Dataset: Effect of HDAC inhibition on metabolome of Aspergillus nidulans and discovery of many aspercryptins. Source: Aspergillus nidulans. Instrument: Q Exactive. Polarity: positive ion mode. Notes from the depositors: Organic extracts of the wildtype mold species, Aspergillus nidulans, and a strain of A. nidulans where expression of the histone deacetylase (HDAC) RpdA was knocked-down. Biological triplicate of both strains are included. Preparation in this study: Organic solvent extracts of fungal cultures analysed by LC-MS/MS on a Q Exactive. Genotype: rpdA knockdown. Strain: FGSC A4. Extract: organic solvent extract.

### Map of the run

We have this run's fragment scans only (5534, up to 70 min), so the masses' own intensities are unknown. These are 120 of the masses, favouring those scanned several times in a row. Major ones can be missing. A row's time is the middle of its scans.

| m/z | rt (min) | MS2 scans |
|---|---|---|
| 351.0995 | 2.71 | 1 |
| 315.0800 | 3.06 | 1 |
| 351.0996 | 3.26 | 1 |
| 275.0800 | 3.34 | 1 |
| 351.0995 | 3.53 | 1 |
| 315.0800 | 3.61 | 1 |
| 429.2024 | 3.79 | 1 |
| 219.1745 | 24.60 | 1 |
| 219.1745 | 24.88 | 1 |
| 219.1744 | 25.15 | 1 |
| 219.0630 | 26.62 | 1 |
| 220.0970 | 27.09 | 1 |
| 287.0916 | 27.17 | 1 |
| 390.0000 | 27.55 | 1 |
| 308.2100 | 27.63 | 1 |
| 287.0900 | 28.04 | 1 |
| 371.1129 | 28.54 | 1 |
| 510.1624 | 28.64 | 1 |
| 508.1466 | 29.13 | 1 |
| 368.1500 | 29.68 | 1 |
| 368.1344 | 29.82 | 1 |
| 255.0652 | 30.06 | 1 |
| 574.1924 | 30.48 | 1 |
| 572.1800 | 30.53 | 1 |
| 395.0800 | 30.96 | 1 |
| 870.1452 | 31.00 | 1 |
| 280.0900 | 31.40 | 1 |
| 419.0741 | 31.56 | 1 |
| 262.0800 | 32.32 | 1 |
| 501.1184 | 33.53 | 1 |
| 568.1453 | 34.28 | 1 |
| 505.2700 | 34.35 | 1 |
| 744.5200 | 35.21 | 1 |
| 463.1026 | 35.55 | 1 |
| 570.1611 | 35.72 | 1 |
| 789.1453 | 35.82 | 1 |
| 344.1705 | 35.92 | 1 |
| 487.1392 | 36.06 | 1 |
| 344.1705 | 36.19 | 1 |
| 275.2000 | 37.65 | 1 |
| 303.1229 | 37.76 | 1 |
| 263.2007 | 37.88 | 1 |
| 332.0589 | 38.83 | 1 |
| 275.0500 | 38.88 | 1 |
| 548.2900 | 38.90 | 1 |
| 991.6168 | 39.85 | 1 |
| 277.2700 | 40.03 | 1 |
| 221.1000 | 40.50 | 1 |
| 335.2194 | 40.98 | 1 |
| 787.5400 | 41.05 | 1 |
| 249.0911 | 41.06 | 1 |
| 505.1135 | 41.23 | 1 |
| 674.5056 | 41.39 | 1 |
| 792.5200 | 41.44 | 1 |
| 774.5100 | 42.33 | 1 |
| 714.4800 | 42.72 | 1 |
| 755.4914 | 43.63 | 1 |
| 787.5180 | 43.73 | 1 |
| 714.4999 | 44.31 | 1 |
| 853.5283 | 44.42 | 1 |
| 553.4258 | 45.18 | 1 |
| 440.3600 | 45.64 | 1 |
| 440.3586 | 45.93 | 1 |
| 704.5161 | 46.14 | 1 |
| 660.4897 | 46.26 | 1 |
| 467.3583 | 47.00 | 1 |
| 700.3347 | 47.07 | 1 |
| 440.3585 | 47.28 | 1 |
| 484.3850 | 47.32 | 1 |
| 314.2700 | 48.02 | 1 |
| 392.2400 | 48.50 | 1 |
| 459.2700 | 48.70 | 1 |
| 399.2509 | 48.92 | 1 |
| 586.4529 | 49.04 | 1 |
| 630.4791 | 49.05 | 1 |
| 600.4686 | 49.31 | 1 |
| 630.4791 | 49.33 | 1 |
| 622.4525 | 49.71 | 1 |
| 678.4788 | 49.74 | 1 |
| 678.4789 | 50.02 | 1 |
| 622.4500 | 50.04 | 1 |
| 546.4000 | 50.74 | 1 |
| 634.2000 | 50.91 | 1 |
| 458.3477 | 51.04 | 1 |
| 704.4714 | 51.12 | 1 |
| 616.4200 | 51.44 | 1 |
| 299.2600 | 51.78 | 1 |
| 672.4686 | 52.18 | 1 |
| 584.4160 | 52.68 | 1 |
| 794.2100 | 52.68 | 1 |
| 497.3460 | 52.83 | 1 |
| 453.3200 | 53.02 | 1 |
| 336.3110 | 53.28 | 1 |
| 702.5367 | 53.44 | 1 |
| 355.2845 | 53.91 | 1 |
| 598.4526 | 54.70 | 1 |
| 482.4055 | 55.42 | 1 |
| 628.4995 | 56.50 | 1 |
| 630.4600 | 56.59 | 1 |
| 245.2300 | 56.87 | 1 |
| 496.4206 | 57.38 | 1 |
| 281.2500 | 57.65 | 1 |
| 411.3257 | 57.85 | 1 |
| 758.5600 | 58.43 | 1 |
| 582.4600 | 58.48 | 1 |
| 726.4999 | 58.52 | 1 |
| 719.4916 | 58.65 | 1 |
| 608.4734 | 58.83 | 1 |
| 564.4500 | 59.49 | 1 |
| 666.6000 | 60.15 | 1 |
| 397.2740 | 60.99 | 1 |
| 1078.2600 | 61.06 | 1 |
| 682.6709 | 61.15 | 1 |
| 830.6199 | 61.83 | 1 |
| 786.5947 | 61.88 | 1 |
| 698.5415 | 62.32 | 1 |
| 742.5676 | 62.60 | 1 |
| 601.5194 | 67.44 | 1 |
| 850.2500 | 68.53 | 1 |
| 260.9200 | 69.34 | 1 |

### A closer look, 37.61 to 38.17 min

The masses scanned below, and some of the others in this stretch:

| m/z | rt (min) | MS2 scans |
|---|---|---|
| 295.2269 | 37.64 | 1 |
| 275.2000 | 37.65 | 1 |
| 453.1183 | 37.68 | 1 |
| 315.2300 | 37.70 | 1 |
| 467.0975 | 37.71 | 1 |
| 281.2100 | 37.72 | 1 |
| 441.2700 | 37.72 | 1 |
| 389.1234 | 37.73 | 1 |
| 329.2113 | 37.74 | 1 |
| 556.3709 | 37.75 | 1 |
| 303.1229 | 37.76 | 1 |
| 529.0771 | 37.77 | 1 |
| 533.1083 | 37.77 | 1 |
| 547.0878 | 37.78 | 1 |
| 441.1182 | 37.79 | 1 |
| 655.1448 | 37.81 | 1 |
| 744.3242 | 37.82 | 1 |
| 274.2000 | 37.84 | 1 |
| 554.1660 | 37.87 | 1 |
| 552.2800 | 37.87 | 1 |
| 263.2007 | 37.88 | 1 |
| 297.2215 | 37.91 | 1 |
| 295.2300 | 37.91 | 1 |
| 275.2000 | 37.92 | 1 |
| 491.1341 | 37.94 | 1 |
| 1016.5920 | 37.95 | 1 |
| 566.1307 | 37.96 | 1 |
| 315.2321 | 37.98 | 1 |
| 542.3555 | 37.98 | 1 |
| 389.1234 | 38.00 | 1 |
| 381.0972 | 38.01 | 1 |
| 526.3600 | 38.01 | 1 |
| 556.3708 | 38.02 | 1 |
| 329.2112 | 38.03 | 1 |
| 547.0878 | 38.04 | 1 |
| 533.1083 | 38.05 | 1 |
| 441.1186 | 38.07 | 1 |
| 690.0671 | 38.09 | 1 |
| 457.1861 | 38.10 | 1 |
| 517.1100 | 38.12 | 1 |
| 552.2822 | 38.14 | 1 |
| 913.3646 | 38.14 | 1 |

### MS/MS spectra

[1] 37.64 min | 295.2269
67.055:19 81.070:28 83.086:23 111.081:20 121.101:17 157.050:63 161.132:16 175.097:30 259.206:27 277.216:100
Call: Ion formula C18H31O3+; adduct and structure open. (p = 1.00).
Peak assignments:
- 277.216 C18H29O2+
- 259.206 C18H27O+
- 161.132 C12H17+
- 121.101 C9H13+
- 111.081 C7H11O+
- 83.086 C6H11+
- 81.070 C6H9+
- 67.055 C5H7+

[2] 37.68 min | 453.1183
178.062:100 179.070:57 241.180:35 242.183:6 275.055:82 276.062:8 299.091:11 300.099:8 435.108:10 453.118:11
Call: Ion C24H21O9+, likely [M+H]+ of C24H20O9; structure open. (p = 0.91).
Peak assignments:
- 453.118 C24H21O9+ (precursor)
- 435.108 C24H19O8+
- 299.091 C17H15O5+
- 275.055 C14H11O6+
- 179.070 C10H11O3+
- 178.062 C10H10O3+•

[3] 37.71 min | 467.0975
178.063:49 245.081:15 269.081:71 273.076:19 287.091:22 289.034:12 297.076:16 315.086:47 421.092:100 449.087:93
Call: Ion C24H19O10+, likely [M+H]+ of C24H18O10; structure open. (p = 0.94).
Peak assignments:
- 449.087 C24H17O9+
- 421.092 C23H17O8+
- 315.086 C17H15O6+
- 297.076 C17H13O5+
- 289.034 C14H9O7+
- 287.091 C16H15O5+
- 273.076 C15H13O5+
- 269.081 C16H13O4+
- 245.081 C14H13O4+
- 178.063 C10H10O3+•

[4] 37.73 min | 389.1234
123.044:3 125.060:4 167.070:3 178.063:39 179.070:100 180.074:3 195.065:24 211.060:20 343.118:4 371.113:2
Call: Ion formula C20H21O8+; adduct and structure open. (p = 0.97).
Candidates for C20H20O8 [M+H]+, with the chance of each:
- Epoxyquinol B, CC1OC2C3=C(C(=O)C4OC4C3O)C1C1C(C)OC=C3C(O)C4OC4C(=O)C321, p=32%
- none of these, p=68%
Peak assignments:
- 211.060 C10H11O5+
- 195.065 C10H11O4+
- 179.070 C10H11O3+
- 178.063 C10H10O3+•

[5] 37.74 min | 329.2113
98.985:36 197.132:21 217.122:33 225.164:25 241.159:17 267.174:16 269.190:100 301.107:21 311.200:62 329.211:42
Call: Ion formula C21H29O3+; adduct and structure open. (p = 1.00).
Peak assignments:
- 329.211 C21H29O3+ (precursor)
- 311.200 C21H27O2+
- 269.190 C19H25O+
- 267.174 C19H23O+
- 241.159 C17H21O+
- 225.164 C17H21+
- 217.122 C14H17O2+
- 197.132 C15H17+

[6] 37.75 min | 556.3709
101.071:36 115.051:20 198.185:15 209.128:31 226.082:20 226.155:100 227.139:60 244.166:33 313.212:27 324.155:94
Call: Ion C27H50N5O7+, likely [M+H]+ of C27H49N5O7; structure open. (p = 0.93). Likely class: Carboxylic acids and derivatives.
Candidates for C27H49N5O7 [M+H]+, with the chance of each:
- CCCCCCCCCC(O)CC(=O)NC(CC(N)=O)C(=O)NC(CCC(N)=O)C(=O)NC(C=O)CC(C)C, p=46%
- CC(C)CC(C=O)NC(=O)C(CCC(N)=O)NC(=O)C(CC(N)=O)NC(=O)CCCCCCCCCCCO, p=7%
- CCCCCCCCCCC(O)C(=O)NC(CC(N)=O)C(=O)NC(CCC(N)=O)C(=O)NC(C=O)CC(C)C, p=5%
- none of these, p=42%
Peak assignments:
- 324.155 C15H22N3O5+
- 244.166 C11H22N3O3+
- 227.139 C11H19N2O3+
- 226.155 C11H20N3O2+
- 226.082 C9H12N3O4+
- 209.128 C11H17N2O2+
- 198.185 C12H24NO+
- 115.051 C4H7N2O2+
- 101.071 C4H9N2O+

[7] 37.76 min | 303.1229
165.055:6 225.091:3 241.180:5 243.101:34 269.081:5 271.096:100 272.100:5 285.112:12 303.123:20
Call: Ion C17H19O5+, likely [M+H]+ of C17H18O5; structure open. (p = 0.75).
Peak assignments:
- 303.123 C17H19O5+ (precursor)
- 285.112 C17H17O4+
- 271.096 C16H15O4+
- 269.081 C16H13O4+
- 243.101 C15H15O3+
- 165.055 C9H9O3+

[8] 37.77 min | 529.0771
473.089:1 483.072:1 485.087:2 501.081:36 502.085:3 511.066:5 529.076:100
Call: Tentative composition C28H17O11+. (p = 0.68).
Peak assignments:
- 529.076 C28H17O11+ (precursor)
- 511.066 C28H15O10+
- 501.081 C27H17O10+
- 485.087 C27H17O9+

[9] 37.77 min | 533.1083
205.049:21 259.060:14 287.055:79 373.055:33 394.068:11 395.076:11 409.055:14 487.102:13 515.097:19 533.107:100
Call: Ion C28H21O11+, likely [M+H]+ of C28H20O11; structure open. (p = 0.94).
Candidates for C28H20O11 [M+H]+, with the chance of each:
- CC1CC(=O)c2c(cc3c(-c4c(O)cc(O)c5c(O)c6c(=O)cc(CO)oc6cc45)c(O)cc(O)c3c2O)O1, p=16%
- none of these, p=84%
Peak assignments:
- 533.107 C28H21O11+ (precursor)
- 515.097 C28H19O10+
- 487.102 C27H19O9+
- 409.055 C21H13O9+
- 395.076 C21H15O8+
- 394.068 C21H14O8+•
- 373.055 C18H13O9+
- 287.055 C15H11O6+
- 259.060 C14H11O5+
- 205.049 C11H9O4+

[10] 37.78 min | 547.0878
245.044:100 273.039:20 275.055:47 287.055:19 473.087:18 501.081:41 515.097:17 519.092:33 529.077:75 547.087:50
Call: Ion formula C28H19O12+; adduct and structure open. (p = 1.00).
Peak assignments:
- 547.087 C28H19O12+ (precursor)
- 529.077 C28H17O11+
- 519.092 C27H19O11+
- 501.081 C27H17O10+
- 473.087 C26H17O9+
- 287.055 C15H11O6+
- 275.055 C14H11O6+
- 273.039 C14H9O6+
- 245.044 C13H9O5+

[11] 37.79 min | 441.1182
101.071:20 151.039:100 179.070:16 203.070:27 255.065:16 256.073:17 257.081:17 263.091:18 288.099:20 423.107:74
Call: Ion formula C23H21O9+; adduct and structure open. (p = 0.92).
Peak assignments:
- 423.107 C23H19O8+
- 288.099 C16H16O5+•
- 263.091 C14H15O5+
- 257.081 C15H13O4+
- 256.073 C15H12O4+•
- 255.065 C15H11O4+
- 203.070 C12H11O3+
- 179.070 C10H11O3+
- 151.039 C8H7O3+

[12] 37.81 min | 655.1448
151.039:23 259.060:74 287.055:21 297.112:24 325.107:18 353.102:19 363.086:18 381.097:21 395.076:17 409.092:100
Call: Tentative composition C35H27O13+. (p = 0.65).
Peak assignments:
- 409.092 C22H17O8+
- 395.076 C21H15O8+
- 381.097 C21H17O7+
- 363.086 C21H15O6+
- 353.102 C20H17O6+
- 325.107 C19H17O5+
- 297.112 C18H17O4+
- 287.055 C15H11O6+
- 259.060 C14H11O5+
- 151.039 C8H7O3+

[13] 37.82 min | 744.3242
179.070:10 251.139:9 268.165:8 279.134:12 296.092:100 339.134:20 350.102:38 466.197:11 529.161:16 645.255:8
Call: No formula scored well. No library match.

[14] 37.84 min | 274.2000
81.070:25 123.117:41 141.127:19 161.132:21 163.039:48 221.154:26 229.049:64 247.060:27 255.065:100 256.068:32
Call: By mass alone: 123.117 C9H15+, 81.070 C6H9+. No formula scored well. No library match.

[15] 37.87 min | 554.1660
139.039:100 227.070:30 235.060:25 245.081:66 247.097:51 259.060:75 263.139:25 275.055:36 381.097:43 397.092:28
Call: Ion formula C28H28NO11+; adduct and structure open. (p = 0.99).
Peak assignments:
- 397.092 C21H17O8+
- 381.097 C21H17O7+
- 275.055 C14H11O6+
- 259.060 C14H11O5+
- 247.097 C14H15O4+
- 245.081 C14H13O4+
- 235.060 C12H11O5+
- 227.070 C14H11O3+
- 139.039 C7H7O3+

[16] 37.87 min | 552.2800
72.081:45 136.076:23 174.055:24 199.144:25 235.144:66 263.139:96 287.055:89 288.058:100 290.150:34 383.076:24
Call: By mass alone: 72.081 C4H10N+. No formula scored well. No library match.

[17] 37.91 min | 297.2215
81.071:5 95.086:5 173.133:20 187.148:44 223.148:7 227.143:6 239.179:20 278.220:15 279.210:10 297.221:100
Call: Ion formula C21H29O+; adduct and structure open. (p = 0.99).
Peak assignments:
- 297.221 C21H29O+ (precursor)
- 239.179 C18H23+
- 227.143 C16H19O+
- 223.148 C17H19+
- 187.148 C14H19+
- 173.133 C13H17+
- 95.086 C7H11+
- 81.071 C6H9+

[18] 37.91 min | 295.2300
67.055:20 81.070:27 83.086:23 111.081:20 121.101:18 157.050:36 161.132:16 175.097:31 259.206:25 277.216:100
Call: By mass alone: 83.086 C6H11+, 81.070 C6H9+, 67.055 C5H7+. No formula scored well. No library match.

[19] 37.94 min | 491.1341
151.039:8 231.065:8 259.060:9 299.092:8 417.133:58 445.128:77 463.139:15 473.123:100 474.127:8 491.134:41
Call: Ion formula C27H23O9+; adduct and structure open. (p = 0.98).
Peak assignments:
- 491.134 C27H23O9+ (precursor)
- 473.123 C27H21O8+
- 463.139 C26H23O8+
- 445.128 C26H21O7+
- 417.133 C25H21O6+
- 299.092 C17H15O5+
- 259.060 C14H11O5+
- 231.065 C13H11O4+
- 151.039 C8H7O3+

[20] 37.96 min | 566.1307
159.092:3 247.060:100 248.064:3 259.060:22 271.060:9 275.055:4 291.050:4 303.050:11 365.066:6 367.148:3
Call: Ion C28H24NO12+, likely [M+NH4]+ of C28H20O12; structure open. (p = 0.85).
Peak assignments:
- 365.066 C20H13O7+
- 303.050 C15H11O7+
- 271.060 C15H11O5+
- 259.060 C14H11O5+
- 247.060 C13H11O5+

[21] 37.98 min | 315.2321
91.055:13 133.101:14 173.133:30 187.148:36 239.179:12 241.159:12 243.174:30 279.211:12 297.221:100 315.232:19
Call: Tentative composition C21H31O2+. (p = 0.80).
Peak assignments:
- 315.232 C21H31O2+ (precursor)
- 297.221 C21H29O+
- 279.211 C21H27+
- 243.174 C17H23O+
- 241.159 C17H21O+
- 239.179 C18H23+
- 187.148 C14H19+
- 173.133 C13H17+
- 133.101 C10H13+
- 91.055 C7H7+

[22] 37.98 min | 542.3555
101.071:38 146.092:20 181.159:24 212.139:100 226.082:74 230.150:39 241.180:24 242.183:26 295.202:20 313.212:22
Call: [M+H]+ of C26H47N5O7; a weak lead is CCCCCCCCCC(O)CC(=O)NC(CC(N)=O)C(=O)NC(CCC(N)=O)C(=O)NC(C=O)C(C)C or something close to it. (p = 0.52). Likely class: Carboxylic acids and derivatives.
Candidates for C26H47N5O7 [M+H]+, with the chance of each:
- CCCCCCCCCC(O)CC(=O)NC(CC(N)=O)C(=O)NC(CCC(N)=O)C(=O)NC(C=O)C(C)C, p=37%
- none of these, p=63%
Peak assignments:
- 313.212 C16H29N2O4+
- 295.202 C16H27N2O3+
- 241.180 C14H25O3+
- 230.150 C10H20N3O3+
- 226.082 C9H12N3O4+
- 212.139 C10H18N3O2+
- 181.159 C12H21O+
- 146.092 C5H12N3O2+
- 101.071 C4H9N2O+

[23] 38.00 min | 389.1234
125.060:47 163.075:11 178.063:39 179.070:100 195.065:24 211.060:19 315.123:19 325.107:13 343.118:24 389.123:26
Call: Ion formula C20H21O8+; adduct and structure open. (p = 0.97).
Candidates for C20H20O8 [M+H]+, with the chance of each:
- Epoxyquinol B, CC1OC2C3=C(C(=O)C4OC4C3O)C1C1C(C)OC=C3C(O)C4OC4C(=O)C321, p=32%
- none of these, p=68%
Peak assignments:
- 389.123 C20H21O8+ (precursor)
- 343.118 C19H19O6+
- 325.107 C19H17O5+
- 315.123 C18H19O5+
- 211.060 C10H11O5+
- 195.065 C10H11O4+
- 179.070 C10H11O3+
- 178.063 C10H10O3+•
- 163.075 C10H11O2+
- 125.060 C7H9O2+

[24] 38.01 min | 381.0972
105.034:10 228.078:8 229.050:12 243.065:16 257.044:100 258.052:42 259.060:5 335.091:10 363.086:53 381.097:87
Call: Ion C21H17O7+, likely [M+H]+ of C21H16O7; structure open. (p = 0.98).
Peak assignments:
- 381.097 C21H17O7+ (precursor)
- 363.086 C21H15O6+
- 335.091 C20H15O5+
- 259.060 C14H11O5+
- 258.052 C14H10O5+•
- 257.044 C14H9O5+
- 243.065 C14H11O4+
- 229.050 C13H9O4+
- 105.034 C7H5O+

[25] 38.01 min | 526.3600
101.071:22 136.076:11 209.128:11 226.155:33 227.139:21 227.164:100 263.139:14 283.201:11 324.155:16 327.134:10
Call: Ion C26H48N5O6+, likely [M+H]+ of C26H47N5O6; structure open. (p = 0.75).
Peak assignments:
- 324.155 C15H22N3O5+
- 263.139 C14H19N2O3+
- 227.164 C13H23O3+
- 227.139 C11H19N2O3+
- 226.155 C11H20N3O2+
- 209.128 C11H17N2O2+
- 136.076 C8H10NO+
- 101.071 C4H9N2O+

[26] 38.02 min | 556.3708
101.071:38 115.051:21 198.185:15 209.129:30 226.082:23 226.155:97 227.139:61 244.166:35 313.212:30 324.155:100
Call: Ion C27H50N5O7+, likely [M+H]+ of C27H49N5O7; structure open. (p = 0.93). Likely class: Carboxylic acids and derivatives.
Candidates for C27H49N5O7 [M+H]+, with the chance of each:
- CCCCCCCCCC(O)CC(=O)NC(CC(N)=O)C(=O)NC(CCC(N)=O)C(=O)NC(C=O)CC(C)C, p=46%
- CC(C)CC(C=O)NC(=O)C(CCC(N)=O)NC(=O)C(CC(N)=O)NC(=O)CCCCCCCCCCCO, p=7%
- CCCCCCCCCCC(O)C(=O)NC(CC(N)=O)C(=O)NC(CCC(N)=O)C(=O)NC(C=O)CC(C)C, p=5%
- none of these, p=42%
Peak assignments:
- 324.155 C15H22N3O5+
- 313.212 C16H29N2O4+
- 244.166 C11H22N3O3+
- 227.139 C11H19N2O3+
- 226.155 C11H20N3O2+
- 226.082 C9H12N3O4+
- 209.129 C11H17N2O2+
- 198.185 C12H24NO+
- 115.051 C4H7N2O2+
- 101.071 C4H9N2O+

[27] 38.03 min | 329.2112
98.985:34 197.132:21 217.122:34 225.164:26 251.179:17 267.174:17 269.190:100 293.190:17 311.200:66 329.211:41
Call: Ion formula C21H29O3+; adduct and structure open. (p = 1.00).
Peak assignments:
- 329.211 C21H29O3+ (precursor)
- 311.200 C21H27O2+
- 293.190 C21H25O+
- 269.190 C19H25O+
- 267.174 C19H23O+
- 251.179 C19H23+
- 225.164 C17H21+
- 217.122 C14H17O2+
- 197.132 C15H17+

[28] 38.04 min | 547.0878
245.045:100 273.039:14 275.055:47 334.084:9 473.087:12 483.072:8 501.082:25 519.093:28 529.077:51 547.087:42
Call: Ion formula C28H19O12+; adduct and structure open. (p = 1.00).
Peak assignments:
- 547.087 C28H19O12+ (precursor)
- 529.077 C28H17O11+
- 519.093 C27H19O11+
- 501.082 C27H17O10+
- 483.072 C27H15O9+
- 473.087 C26H17O9+
- 275.055 C14H11O6+
- 273.039 C14H9O6+
- 245.045 C13H9O5+

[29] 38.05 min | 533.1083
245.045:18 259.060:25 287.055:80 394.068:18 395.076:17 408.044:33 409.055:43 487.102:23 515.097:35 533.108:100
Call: Ion formula C28H21O11+; adduct and structure open. (p = 0.99).
Peak assignments:
- 533.108 C28H21O11+ (precursor)
- 515.097 C28H19O10+
- 487.102 C27H19O9+
- 409.055 C21H13O9+
- 395.076 C21H15O8+
- 394.068 C21H14O8+•
- 287.055 C15H11O6+
- 259.060 C14H11O5+
- 245.045 C13H9O5+

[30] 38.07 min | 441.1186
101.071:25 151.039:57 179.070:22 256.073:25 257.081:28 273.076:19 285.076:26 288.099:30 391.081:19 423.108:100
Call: Ion formula C23H21O9+; adduct and structure open. (p = 0.92).
Peak assignments:
- 423.108 C23H19O8+
- 391.081 C22H15O7+
- 288.099 C16H16O5+•
- 285.076 C16H13O5+
- 273.076 C15H13O5+
- 257.081 C15H13O4+
- 256.073 C15H12O4+•
- 179.070 C10H11O3+
- 151.039 C8H7O3+

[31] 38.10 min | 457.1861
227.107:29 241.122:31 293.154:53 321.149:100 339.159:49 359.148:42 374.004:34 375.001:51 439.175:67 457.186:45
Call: Ion formula C25H29O8+; adduct and structure open. (p = 1.00).
Peak assignments:
- 457.186 C25H29O8+ (precursor)
- 439.175 C25H27O7+
- 339.159 C21H23O4+
- 321.149 C21H21O3+
- 293.154 C20H21O2+
- 241.122 C16H17O2+
- 227.107 C15H15O2+

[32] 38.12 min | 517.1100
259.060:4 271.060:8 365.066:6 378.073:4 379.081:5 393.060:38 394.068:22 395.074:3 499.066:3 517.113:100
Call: Ion C28H21O10+, likely [M+H]+ of C28H20O10; structure open. (p = 0.95).
Peak assignments:
- 517.113 C28H21O10+ (precursor)
- 394.068 C21H14O8+•
- 393.060 C21H13O8+
- 379.081 C21H15O7+
- 378.073 C21H14O7+•
- 365.066 C20H13O7+
- 271.060 C15H11O5+
- 259.060 C14H11O5+

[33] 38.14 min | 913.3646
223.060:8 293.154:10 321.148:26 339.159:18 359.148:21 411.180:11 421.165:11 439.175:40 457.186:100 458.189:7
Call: Ion formula C50H57O16+; adduct and structure open. (p = 0.93).
Peak assignments:
- 457.186 C25H29O8+
- 439.175 C25H27O7+
- 421.165 C25H25O6+
- 411.180 C24H27O6+
- 339.159 C21H23O4+
- 321.148 C21H21O3+
- 293.154 C20H21O2+
- 223.060 C11H11O5+

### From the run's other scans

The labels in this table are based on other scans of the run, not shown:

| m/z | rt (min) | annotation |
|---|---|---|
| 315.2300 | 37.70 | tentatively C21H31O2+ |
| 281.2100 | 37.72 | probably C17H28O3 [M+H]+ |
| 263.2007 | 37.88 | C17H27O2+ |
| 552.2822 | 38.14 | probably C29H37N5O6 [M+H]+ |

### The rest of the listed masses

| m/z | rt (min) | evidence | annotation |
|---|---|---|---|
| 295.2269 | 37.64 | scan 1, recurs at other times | C18H31O3+ (perhaps background, or a peak's tail) |
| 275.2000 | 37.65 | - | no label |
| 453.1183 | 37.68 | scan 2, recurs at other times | probably C24H20O9 [M+H]+ (perhaps background, or a peak's tail) |
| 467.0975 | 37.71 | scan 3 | probably C24H18O10 [M+H]+ |
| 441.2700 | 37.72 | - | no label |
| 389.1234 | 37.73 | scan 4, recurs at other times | C20H21O8+ (perhaps background, or a peak's tail) |
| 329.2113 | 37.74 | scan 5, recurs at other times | C21H29O3+ (perhaps background, or a peak's tail) |
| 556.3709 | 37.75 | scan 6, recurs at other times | probably C27H49N5O7 [M+H]+ (perhaps background, or a peak's tail) |
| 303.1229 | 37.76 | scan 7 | probably C17H18O5 [M+H]+ |
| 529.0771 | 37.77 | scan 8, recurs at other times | tentatively C28H17O11+ (perhaps background, or a peak's tail) |
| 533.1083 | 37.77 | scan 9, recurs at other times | probably C28H20O11 [M+H]+ (perhaps background, or a peak's tail) |
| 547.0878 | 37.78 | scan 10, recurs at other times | C28H19O12+ (perhaps background, or a peak's tail) |
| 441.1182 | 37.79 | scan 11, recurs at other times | C23H21O9+ (perhaps background, or a peak's tail) |
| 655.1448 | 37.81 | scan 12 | tentatively C35H27O13+ |
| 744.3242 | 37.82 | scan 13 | no label |
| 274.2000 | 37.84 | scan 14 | no label |
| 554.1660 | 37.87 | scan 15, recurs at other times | C28H28NO11+ (perhaps background, or a peak's tail) |
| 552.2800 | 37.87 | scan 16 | no label |
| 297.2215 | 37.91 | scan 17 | C21H29O+ |
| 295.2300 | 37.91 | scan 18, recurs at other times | no label (perhaps background, or a peak's tail) |
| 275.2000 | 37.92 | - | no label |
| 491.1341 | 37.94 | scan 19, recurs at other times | C27H23O9+ (perhaps background, or a peak's tail) |
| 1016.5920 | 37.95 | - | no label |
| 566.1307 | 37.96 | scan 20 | probably C28H20O12 [M+NH4]+ |
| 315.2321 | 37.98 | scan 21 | tentatively C21H31O2+ |
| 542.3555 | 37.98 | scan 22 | tentatively CCCCCCCCCC(O)CC(=O)NC(CC(N)=O)C(=O)NC(CCC(N)=O)C(=O)NC(C=O)C(C)C or an isomer, C26H47N5O7 [M+H]+ |
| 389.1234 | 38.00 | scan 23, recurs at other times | C20H21O8+ (perhaps background, or a peak's tail) |
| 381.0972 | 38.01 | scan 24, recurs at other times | probably C21H16O7 [M+H]+ (perhaps background, or a peak's tail) |
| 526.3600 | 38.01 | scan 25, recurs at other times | probably C26H47N5O6 [M+H]+ (perhaps background, or a peak's tail) |
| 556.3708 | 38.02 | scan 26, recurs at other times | probably C27H49N5O7 [M+H]+ (perhaps background, or a peak's tail) |
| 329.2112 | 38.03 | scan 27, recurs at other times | C21H29O3+ (perhaps background, or a peak's tail) |
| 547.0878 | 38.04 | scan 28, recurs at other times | C28H19O12+ (perhaps background, or a peak's tail) |
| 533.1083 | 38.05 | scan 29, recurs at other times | C28H21O11+ (perhaps background, or a peak's tail) |
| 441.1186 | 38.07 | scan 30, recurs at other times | C23H21O9+ (perhaps background, or a peak's tail) |
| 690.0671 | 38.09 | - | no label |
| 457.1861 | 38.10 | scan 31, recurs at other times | C25H29O8+ (perhaps background, or a peak's tail) |
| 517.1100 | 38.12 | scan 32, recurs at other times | probably C28H20O10 [M+H]+ (perhaps background, or a peak's tail) |
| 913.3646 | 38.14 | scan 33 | C50H57O16+ |